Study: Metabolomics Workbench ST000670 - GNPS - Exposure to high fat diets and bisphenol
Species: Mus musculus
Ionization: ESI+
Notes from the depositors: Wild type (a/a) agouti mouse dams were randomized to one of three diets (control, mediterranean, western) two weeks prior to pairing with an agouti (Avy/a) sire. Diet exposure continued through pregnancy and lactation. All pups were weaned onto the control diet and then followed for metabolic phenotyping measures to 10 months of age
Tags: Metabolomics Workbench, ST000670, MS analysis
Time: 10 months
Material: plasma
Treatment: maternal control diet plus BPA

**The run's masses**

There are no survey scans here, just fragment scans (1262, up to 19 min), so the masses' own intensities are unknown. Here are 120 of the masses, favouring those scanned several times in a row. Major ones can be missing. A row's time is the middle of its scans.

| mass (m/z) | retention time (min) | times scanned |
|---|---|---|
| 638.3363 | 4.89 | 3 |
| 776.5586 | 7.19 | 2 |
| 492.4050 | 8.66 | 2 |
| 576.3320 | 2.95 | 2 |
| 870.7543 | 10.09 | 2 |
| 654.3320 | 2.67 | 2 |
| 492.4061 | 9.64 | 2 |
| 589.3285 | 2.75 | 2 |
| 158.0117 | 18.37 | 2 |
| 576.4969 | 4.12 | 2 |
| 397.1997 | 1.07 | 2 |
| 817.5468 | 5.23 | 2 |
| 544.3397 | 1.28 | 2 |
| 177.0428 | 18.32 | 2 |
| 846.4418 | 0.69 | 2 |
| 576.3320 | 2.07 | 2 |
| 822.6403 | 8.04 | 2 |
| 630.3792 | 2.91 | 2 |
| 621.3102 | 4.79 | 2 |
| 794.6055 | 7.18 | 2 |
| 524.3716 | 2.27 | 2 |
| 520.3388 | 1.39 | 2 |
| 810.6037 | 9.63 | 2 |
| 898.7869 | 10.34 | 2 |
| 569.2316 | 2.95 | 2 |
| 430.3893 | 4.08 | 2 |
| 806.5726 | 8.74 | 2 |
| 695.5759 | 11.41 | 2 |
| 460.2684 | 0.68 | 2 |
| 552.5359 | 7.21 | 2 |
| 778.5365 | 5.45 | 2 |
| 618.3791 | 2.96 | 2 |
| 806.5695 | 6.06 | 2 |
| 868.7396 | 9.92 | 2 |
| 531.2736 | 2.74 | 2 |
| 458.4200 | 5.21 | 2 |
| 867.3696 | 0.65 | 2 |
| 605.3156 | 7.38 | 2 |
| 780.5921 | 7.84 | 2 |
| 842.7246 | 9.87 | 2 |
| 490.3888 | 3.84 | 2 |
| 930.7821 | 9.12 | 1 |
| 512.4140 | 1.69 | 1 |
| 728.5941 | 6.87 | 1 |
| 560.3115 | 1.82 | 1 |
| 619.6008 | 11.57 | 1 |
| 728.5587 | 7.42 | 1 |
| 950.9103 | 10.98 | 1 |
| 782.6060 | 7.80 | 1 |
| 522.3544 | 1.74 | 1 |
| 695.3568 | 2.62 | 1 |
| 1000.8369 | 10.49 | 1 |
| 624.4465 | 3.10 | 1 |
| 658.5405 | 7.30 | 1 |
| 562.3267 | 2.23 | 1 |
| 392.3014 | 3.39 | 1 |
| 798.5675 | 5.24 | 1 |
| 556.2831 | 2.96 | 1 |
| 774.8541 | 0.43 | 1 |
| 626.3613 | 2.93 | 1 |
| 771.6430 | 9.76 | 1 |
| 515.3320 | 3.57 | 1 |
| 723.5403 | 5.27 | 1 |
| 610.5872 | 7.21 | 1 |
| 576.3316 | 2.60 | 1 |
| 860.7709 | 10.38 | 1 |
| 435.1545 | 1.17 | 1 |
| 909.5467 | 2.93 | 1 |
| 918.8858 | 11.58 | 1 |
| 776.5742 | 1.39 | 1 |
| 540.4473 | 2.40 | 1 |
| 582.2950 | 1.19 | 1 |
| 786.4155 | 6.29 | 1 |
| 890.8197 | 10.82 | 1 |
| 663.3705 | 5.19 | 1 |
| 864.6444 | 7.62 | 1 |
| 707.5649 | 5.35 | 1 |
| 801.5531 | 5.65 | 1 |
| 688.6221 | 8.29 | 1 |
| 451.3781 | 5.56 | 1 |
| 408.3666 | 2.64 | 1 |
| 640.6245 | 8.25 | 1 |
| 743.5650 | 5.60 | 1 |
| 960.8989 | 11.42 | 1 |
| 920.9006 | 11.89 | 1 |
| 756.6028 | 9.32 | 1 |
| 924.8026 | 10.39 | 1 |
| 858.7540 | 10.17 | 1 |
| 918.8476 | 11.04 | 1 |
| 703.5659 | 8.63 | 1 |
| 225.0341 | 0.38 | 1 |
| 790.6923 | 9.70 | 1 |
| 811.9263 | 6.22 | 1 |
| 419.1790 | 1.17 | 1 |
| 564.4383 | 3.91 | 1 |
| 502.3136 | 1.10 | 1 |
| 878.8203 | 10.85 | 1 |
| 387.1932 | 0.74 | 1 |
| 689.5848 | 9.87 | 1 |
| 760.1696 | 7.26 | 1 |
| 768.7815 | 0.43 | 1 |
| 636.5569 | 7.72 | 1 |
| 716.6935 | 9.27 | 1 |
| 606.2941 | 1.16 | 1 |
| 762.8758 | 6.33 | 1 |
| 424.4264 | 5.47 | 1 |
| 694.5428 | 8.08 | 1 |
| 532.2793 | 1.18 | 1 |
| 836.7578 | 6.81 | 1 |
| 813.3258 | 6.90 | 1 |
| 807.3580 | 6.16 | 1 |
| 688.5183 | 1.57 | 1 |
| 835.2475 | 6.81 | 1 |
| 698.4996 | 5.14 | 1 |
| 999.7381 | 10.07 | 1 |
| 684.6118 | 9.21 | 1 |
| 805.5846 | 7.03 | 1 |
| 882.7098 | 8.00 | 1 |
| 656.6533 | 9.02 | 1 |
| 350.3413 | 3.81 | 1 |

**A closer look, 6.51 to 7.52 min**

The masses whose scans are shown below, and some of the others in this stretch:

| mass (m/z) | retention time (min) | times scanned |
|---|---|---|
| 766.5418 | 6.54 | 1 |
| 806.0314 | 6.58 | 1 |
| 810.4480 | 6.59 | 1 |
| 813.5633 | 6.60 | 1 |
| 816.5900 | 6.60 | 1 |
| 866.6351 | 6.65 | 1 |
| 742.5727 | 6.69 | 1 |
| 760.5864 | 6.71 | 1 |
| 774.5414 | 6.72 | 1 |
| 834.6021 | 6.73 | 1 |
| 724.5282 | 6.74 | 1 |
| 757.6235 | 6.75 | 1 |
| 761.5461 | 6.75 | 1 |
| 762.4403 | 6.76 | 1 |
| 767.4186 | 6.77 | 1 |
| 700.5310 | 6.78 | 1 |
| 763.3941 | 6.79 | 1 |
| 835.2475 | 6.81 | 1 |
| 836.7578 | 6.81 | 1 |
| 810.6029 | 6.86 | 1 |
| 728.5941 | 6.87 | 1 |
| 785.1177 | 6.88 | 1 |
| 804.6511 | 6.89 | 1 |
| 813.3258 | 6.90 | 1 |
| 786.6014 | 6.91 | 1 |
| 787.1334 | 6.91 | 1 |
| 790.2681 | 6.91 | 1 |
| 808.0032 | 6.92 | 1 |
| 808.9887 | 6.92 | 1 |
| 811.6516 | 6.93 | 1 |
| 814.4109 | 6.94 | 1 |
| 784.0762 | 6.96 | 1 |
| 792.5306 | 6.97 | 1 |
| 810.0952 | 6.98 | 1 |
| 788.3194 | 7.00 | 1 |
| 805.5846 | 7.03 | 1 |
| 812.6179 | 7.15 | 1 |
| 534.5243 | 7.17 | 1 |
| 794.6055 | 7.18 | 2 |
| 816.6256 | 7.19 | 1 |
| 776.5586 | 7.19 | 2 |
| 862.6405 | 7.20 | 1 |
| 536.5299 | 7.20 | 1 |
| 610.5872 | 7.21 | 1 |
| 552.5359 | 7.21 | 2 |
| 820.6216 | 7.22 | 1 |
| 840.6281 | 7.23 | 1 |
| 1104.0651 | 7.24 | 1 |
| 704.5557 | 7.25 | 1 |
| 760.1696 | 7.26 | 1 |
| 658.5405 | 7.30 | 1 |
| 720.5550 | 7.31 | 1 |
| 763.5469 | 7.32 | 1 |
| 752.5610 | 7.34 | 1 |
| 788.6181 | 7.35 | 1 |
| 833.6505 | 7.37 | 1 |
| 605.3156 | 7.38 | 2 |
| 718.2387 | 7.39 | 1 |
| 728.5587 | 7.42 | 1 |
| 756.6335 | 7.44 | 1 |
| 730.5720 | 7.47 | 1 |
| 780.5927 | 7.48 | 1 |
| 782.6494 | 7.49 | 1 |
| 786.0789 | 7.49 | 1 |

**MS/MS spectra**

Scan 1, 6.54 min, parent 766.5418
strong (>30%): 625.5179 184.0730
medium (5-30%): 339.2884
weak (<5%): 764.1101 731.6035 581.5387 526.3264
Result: Composition C43H77NO8P+; not identified further.

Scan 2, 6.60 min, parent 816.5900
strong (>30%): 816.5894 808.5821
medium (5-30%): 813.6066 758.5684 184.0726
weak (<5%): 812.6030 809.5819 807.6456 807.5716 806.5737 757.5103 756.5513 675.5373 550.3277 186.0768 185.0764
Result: ether phosphatidylcholine; PC O-40:8; C48H82NO7P; [M+H]+.
Peaks:
m/z 816.5894 C48H83NO7P+ precursor
m/z 184.0726 C5H15NO4P+

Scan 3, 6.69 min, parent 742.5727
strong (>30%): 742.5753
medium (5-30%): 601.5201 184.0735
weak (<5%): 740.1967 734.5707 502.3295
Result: Level 3: PC O-34:3 | C42H80NO7P | [M+H]+. Sum composition; the individual chains are not resolved.
Peaks:
m/z 742.5753 C42H81NO7P+ precursor
m/z 601.5201 C39H69O4+
m/z 184.0735 C5H15NO4P+

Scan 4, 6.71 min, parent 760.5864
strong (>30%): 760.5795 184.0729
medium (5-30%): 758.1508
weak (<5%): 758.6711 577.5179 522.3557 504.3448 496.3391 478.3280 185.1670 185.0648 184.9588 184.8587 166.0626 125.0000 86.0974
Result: Lipid: PC 34:1 (C42H82NO8P, [M+H]+).
Peaks:
m/z 760.5795 C42H83NO8P+ precursor
m/z 577.5179 C37H69O4+
m/z 496.3391 C24H51NO7P+
m/z 184.0729 C5H15NO4P+
m/z 125.0000 C2H6O4P+
m/z 86.0974 C5H12N+

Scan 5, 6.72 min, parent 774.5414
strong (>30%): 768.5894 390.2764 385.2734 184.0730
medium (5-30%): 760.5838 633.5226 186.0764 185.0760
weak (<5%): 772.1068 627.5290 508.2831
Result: Composition C45H77NO7P+; not identified further.
Peaks:
m/z 508.2831 C27H43NO6P+
m/z 184.0730 C5H15NO4P+

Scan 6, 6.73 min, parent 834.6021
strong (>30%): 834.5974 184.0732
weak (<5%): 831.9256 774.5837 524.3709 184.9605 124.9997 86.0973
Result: Lipid: PC 40:6 (C48H84NO8P, [M+H]+).
Peaks:
m/z 834.5974 C48H85NO8P+ precursor
m/z 184.0732 C5H15NO4P+
m/z 124.9997 C2H6O4P+

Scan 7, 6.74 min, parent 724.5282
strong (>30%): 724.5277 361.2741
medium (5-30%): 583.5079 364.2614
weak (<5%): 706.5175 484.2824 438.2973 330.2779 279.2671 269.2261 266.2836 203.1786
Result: Composition C41H75NO7P+; not identified further. Class: Glycerophospholipids.
Peaks:
m/z 724.5277 C41H75NO7P+ precursor
m/z 583.5079 C39H67O3+
m/z 484.2824 C25H43NO6P+
m/z 361.2741 C23H37O3+
m/z 279.2671 C19H35O+
m/z 266.2836 C18H36N+
m/z 203.1786 C15H23+

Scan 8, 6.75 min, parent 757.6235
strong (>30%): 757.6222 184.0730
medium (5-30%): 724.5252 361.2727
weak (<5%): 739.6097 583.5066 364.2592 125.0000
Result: [M+H]+ of SM 38:2;O2, C43H85N2O6P (rule-based lipid annotation).
Peaks:
m/z 757.6222 C43H86N2O6P+ precursor
m/z 364.2592 C18H39NO4P+
m/z 184.0730 C5H15NO4P+

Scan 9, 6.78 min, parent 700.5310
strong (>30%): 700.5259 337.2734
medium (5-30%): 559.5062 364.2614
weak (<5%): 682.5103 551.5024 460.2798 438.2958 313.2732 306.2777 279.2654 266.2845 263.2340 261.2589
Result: Tentatively the lipid PE O-34:3 (C39H74NO7P, [M+H]+).
Peaks:
m/z 700.5259 C39H75NO7P+ precursor
m/z 559.5062 C37H67O3+
m/z 460.2798 C23H43NO6P+
m/z 337.2734 C21H37O3+

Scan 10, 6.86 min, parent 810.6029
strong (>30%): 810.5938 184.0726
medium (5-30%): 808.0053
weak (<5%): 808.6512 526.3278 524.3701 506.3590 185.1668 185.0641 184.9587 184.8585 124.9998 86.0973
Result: PC 38:4, C46H84NO8P, [M+H]+; phosphatidylcholine by its class-specific fragments.
Peaks:
m/z 810.5938 C46H85NO8P+ precursor
m/z 526.3278 C28H49NO6P+
m/z 524.3701 C26H55NO7P+
m/z 184.0726 C5H15NO4P+
m/z 124.9998 C2H6O4P+
m/z 86.0973 C5H12N+

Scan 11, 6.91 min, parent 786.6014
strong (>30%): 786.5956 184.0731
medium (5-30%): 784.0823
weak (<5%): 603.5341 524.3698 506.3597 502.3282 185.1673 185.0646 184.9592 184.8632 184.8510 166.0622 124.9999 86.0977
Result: [M+H]+ of PC 36:2, C44H84NO8P (rule-based lipid annotation). Sum composition; the individual chains are not resolved.
Peaks:
m/z 786.5956 C44H85NO8P+ precursor
m/z 524.3698 C26H55NO7P+
m/z 184.0731 C5H15NO4P+
m/z 124.9999 C2H6O4P+
m/z 86.0977 C5H12N+

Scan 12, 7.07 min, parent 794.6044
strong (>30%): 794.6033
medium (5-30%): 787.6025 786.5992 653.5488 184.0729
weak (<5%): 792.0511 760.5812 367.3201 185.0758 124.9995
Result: [M+H]+ of PC O-38:5, C46H84NO7P (rule-based lipid annotation).
Peaks:
m/z 794.6033 C46H85NO7P+ precursor
m/z 184.0729 C5H15NO4P+

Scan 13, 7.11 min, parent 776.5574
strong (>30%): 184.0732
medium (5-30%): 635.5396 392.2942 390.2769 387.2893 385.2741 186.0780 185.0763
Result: Best ion formula, uncertain: C45H79NO7P+. Class: Glycerophospholipids.
Peaks:
m/z 635.5396 C43H71O3+
m/z 387.2893 C25H39O3+
m/z 184.0732 C5H15NO4P+

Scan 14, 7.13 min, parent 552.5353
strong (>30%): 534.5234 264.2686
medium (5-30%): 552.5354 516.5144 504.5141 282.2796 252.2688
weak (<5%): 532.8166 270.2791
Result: Level 3: Cer 18:1;O2/17:0 | C35H69NO3 | [M+H]+.
Peaks:
m/z 552.5354 C35H70NO3+ precursor
m/z 534.5234 C35H68NO2+ loss of H2O
m/z 516.5144 C35H66NO+ loss of 2 H2O
m/z 504.5141 C34H66NO+ loss of CH4O2
m/z 282.2796 C18H36NO+
m/z 264.2686 C18H34N+
m/z 252.2688 C17H34N+

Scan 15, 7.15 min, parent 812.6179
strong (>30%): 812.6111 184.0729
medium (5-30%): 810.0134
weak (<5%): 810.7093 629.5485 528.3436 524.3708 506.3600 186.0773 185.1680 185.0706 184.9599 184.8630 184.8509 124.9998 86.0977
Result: [M+H]+ of PC 38:3, C46H86NO8P (rule-based lipid annotation).
Peaks:
m/z 812.6111 C46H87NO8P+ precursor
m/z 524.3708 C26H55NO7P+
m/z 184.0729 C5H15NO4P+
m/z 124.9998 C2H6O4P+

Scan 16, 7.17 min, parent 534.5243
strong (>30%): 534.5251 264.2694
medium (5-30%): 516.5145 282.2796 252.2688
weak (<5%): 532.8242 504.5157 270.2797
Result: Appears at about the same time as scan 14, and together they fit one molecule, C35H69NO3, as [M+H]+ there and [M+H-H2O]+ here. That would make the ion C35H68NO2+.
Peaks:
m/z 534.5251 C35H68NO2+ precursor
m/z 516.5145 C35H66NO+ loss of H2O
m/z 282.2796 C18H36NO+
m/z 264.2694 C18H34N+
m/z 252.2688 C17H34N+

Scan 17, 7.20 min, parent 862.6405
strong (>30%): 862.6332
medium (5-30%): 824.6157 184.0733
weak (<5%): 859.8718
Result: Tentatively the lipid PC 42:6 (C50H88NO8P, [M+H]+). This scan alone may not settle the call.
Peaks:
m/z 862.6332 C50H89NO8P+ precursor
m/z 824.6157 C47H87NO8P+ loss of C3H2
m/z 184.0733 C5H15NO4P+

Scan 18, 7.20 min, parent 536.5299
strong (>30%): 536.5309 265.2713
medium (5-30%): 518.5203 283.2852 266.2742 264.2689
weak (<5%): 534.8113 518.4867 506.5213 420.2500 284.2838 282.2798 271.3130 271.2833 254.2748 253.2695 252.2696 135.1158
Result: Neutral losses: H2O to 518.5203, CH2O to 506.5213.

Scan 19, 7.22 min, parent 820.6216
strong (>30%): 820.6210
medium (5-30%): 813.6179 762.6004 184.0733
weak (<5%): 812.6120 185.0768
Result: Lipid: PC O-40:6 (C48H86NO7P, [M+H]+).
Peaks:
m/z 820.6210 C48H87NO7P+ precursor
m/z 184.0733 C5H15NO4P+

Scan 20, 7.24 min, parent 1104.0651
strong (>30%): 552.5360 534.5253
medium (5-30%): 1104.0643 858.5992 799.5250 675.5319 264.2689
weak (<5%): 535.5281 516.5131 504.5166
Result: Elutes with scan 14, and the two masses fit one molecule, C35H69NO3, as [M+H]+ there and [2M+H]+ here. So this ion is probably C70H139N2O6+.

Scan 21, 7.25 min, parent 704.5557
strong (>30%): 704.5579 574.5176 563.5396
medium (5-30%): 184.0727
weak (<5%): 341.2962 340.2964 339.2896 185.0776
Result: Best ion formula, uncertain: C39H79NO7P+.
Peaks:
m/z 704.5579 C39H79NO7P+ precursor
m/z 574.5176 C37H68NO3+
m/z 563.5396 C37H71O3+
m/z 184.0727 C5H15NO4P+

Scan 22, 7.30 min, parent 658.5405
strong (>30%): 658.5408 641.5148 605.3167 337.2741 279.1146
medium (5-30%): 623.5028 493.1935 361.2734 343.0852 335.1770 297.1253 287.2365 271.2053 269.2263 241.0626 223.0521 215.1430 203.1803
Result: [M+NH4]+ of DG 18:2_20:4, C41H68O5 (rule-based lipid annotation).
Peaks:
m/z 658.5408 C41H72NO5+ precursor
m/z 641.5148 C41H69O5+ loss of NH3
m/z 623.5028 C41H67O4+ loss of H2O + NH3
m/z 361.2734 C23H37O3+
m/z 337.2741 C21H37O3+
m/z 287.2365 C20H31O+
m/z 271.2053 C19H27O+
m/z 269.2263 C20H29+
m/z 215.1430 C15H19O+
m/z 203.1803 C15H23+

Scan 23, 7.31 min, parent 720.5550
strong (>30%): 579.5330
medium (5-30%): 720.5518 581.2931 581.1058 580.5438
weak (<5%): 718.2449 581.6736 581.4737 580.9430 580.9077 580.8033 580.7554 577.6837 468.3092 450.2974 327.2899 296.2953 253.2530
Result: PE 34:0, C39H78NO8P, [M+H]+; phosphatidylethanolamine by its class-specific fragments.
Peaks:
m/z 720.5518 C39H79NO8P+ precursor
m/z 579.5330 C37H71O4+
m/z 253.2530 C17H33O+

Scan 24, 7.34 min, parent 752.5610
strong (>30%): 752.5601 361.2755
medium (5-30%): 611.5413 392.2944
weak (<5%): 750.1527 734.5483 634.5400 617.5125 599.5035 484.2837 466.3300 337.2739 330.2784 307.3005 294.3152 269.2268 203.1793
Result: [M+H]+ of PE O-38:5, C43H78NO7P.
Peaks:
m/z 752.5601 C43H79NO7P+ precursor
m/z 611.5413 C41H71O3+
m/z 599.5035 C39H67O4+
m/z 484.2837 C25H43NO6P+
m/z 361.2755 C23H37O3+
m/z 337.2739 C21H37O3+
m/z 307.3005 C21H39O+

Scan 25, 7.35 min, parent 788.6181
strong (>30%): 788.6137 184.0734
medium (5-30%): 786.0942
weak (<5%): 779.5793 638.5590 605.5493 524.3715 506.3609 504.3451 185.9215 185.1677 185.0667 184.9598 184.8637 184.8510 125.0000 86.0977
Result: Level 3: PC 36:1 | C44H86NO8P | [M+H]+. Only the total of carbons and double bonds is known.
Peaks:
m/z 788.6137 C44H87NO8P+ precursor
m/z 524.3715 C26H55NO7P+
m/z 184.0734 C5H15NO4P+
m/z 125.0000 C2H6O4P+

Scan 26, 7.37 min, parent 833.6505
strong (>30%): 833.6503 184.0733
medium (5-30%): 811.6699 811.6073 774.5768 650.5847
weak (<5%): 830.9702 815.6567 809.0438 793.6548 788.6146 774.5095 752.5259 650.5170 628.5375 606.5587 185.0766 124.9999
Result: Composition C47H91N2NaO6P+; not identified further. Class: Sphingolipids.
Peaks:
m/z 833.6503 C47H91N2NaO6P+ precursor
m/z 774.5768 C44H82NNaO6P+ loss of C3H9N
m/z 628.5375 C35H76NNaO4P+

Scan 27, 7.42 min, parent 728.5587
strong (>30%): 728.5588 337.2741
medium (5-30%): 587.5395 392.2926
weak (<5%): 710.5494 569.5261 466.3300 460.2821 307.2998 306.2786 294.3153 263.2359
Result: Tentatively the lipid PE O-36:3 (C41H78NO7P, [M+H]+).
Peaks:
m/z 728.5588 C41H79NO7P+ precursor
m/z 587.5395 C39H71O3+
m/z 460.2821 C23H43NO6P+
m/z 337.2741 C21H37O3+
m/z 307.2998 C21H39O+

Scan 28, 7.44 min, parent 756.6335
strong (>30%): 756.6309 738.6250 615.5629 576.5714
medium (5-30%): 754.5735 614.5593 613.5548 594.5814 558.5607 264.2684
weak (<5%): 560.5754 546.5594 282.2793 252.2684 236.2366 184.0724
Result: [M+H]+ of HexCer 38:1;O2, C44H85NO8.
Peaks:
m/z 756.6309 C44H86NO8+ precursor
m/z 738.6250 C44H84NO7+ loss of H2O
m/z 613.5548 C41H73O3+
m/z 594.5814 C38H76NO3+
m/z 576.5714 C38H74NO2+
m/z 558.5607 C38H72NO+
m/z 264.2684 C18H34N+

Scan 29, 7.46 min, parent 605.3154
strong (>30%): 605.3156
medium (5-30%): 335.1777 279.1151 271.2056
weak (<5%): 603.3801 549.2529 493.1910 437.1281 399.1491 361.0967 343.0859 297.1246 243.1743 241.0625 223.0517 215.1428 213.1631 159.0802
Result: Neutral formula C33H50O6P2 ([M+H]+); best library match Bis (2,4-di-tert-butylphenyl) pentaerythritol diphosphite, SMILES O(c1ccc(C(C)(C)C)cc1C(C)(C)C)P1OCC2(COP(Oc3ccc(C(C)(C)C)cc3C(C)(C)C)OC2)CO1.
Peaks:
m/z 605.3156 C33H51O6P2+ precursor
m/z 335.1777 C19H28O3P+
m/z 271.2056 C19H27O+
m/z 243.1743 C17H23O+
m/z 223.0517 C11H12O3P+
m/z 215.1428 C15H19O+
m/z 213.1631 C16H21+
m/z 159.0802 C11H11O+

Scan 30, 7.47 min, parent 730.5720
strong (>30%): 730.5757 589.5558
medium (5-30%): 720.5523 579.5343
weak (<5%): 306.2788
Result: Best ion formula, uncertain: C41H81NO7P+. Class: Glycerophospholipids.
Peaks:
m/z 730.5757 C41H81NO7P+ precursor
m/z 589.5558 C39H73O3+
m/z 579.5343 C37H71O4+

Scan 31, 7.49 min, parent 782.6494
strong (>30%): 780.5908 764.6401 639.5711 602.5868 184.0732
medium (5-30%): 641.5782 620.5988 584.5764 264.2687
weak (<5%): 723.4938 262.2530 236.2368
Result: Neutral losses: H2O to 764.6401, C6H12O6 to 602.5868.

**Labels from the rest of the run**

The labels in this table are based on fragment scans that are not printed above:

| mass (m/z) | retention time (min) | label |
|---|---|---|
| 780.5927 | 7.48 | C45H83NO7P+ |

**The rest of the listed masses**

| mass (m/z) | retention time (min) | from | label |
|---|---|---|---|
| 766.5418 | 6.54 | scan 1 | probably C43H77NO8P+ |
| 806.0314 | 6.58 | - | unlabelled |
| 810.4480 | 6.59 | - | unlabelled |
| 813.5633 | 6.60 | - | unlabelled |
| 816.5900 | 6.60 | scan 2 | PC O-40:8, C48H82NO7P [M+H]+ |
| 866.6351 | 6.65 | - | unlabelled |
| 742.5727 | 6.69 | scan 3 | PC O-34:3, C42H80NO7P [M+H]+ |
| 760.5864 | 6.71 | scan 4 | PC 34:1, C42H82NO8P [M+H]+ |
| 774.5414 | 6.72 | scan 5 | C45H77NO7P+ |
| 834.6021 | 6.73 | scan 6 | PC 40:6, C48H84NO8P [M+H]+ |
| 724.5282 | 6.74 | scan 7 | C41H75NO7P+ |
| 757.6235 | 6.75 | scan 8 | SM 38:2;O2, C43H85N2O6P [M+H]+ |
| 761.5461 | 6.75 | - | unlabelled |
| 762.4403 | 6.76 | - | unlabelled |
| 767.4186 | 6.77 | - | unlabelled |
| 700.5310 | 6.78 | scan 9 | tentatively PE O-34:3, C39H74NO7P [M+H]+ |
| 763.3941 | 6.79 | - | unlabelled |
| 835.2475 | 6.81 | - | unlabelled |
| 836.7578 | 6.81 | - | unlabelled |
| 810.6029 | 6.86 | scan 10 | PC 38:4, C46H84NO8P [M+H]+ |
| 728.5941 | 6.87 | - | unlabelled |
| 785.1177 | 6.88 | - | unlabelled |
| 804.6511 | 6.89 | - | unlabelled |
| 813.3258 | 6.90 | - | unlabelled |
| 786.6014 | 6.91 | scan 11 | PC 36:2, C44H84NO8P [M+H]+ |
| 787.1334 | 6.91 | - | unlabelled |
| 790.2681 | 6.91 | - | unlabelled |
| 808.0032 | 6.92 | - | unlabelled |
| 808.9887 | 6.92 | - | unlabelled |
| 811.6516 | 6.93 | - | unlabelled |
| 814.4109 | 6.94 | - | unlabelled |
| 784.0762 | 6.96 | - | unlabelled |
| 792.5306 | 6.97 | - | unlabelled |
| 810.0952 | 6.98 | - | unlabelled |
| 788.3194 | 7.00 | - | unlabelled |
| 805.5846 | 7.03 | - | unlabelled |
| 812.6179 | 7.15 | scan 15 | PC 38:3, C46H86NO8P [M+H]+ |
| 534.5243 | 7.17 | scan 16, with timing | probably [M+H-H2O]+ of the molecule that gives 552.5359 (Cer 18:1;O2/17:0) |
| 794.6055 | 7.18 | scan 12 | PC O-38:5, C46H84NO7P [M+H]+ |
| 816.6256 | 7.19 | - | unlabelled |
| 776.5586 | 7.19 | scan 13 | tentatively C45H79NO7P+ |
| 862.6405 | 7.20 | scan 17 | tentatively PC 42:6, C50H88NO8P [M+H]+ |
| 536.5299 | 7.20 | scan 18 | unlabelled |
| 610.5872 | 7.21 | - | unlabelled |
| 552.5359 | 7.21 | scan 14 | Cer 18:1;O2/17:0, C35H69NO3 [M+H]+ |
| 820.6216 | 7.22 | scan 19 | PC O-40:6, C48H86NO7P [M+H]+ |
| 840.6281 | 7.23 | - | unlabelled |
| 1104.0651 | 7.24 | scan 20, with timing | probably [2M+H]+ of the molecule that gives 552.5359 (Cer 18:1;O2/17:0) |
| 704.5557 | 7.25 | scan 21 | tentatively C39H79NO7P+ |
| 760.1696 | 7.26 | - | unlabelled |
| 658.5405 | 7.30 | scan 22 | DG 18:2_20:4, C41H68O5 [M+NH4]+ |
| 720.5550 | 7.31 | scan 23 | PE 34:0, C39H78NO8P [M+H]+ |
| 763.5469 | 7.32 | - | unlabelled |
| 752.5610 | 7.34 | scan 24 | PE O-38:5, C43H78NO7P [M+H]+ |
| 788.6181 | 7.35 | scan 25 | PC 36:1, C44H86NO8P [M+H]+ |
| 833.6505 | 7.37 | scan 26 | C47H91N2NaO6P+ |
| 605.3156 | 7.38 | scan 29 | putatively Bis (2,4-di-tert-butylphenyl) pentaerythritol diphosphite, C33H50O6P2 [M+H]+, usually a lab contaminant |
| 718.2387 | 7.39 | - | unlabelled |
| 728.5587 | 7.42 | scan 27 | tentatively PE O-36:3, C41H78NO7P [M+H]+ |
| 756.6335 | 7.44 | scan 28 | HexCer 38:1;O2, C44H85NO8 [M+H]+ |
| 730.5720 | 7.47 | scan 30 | tentatively C41H81NO7P+ |
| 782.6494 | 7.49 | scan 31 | unlabelled |
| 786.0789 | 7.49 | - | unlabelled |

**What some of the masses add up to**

- At 7.21 min, 3 masses probably come from one molecule, Cer 18:1;O2/17:0 (C35H69NO3): 552.5359 [M+H]+, 534.5243 [M+H-H2O]+ and 1104.0651 [2M+H]+.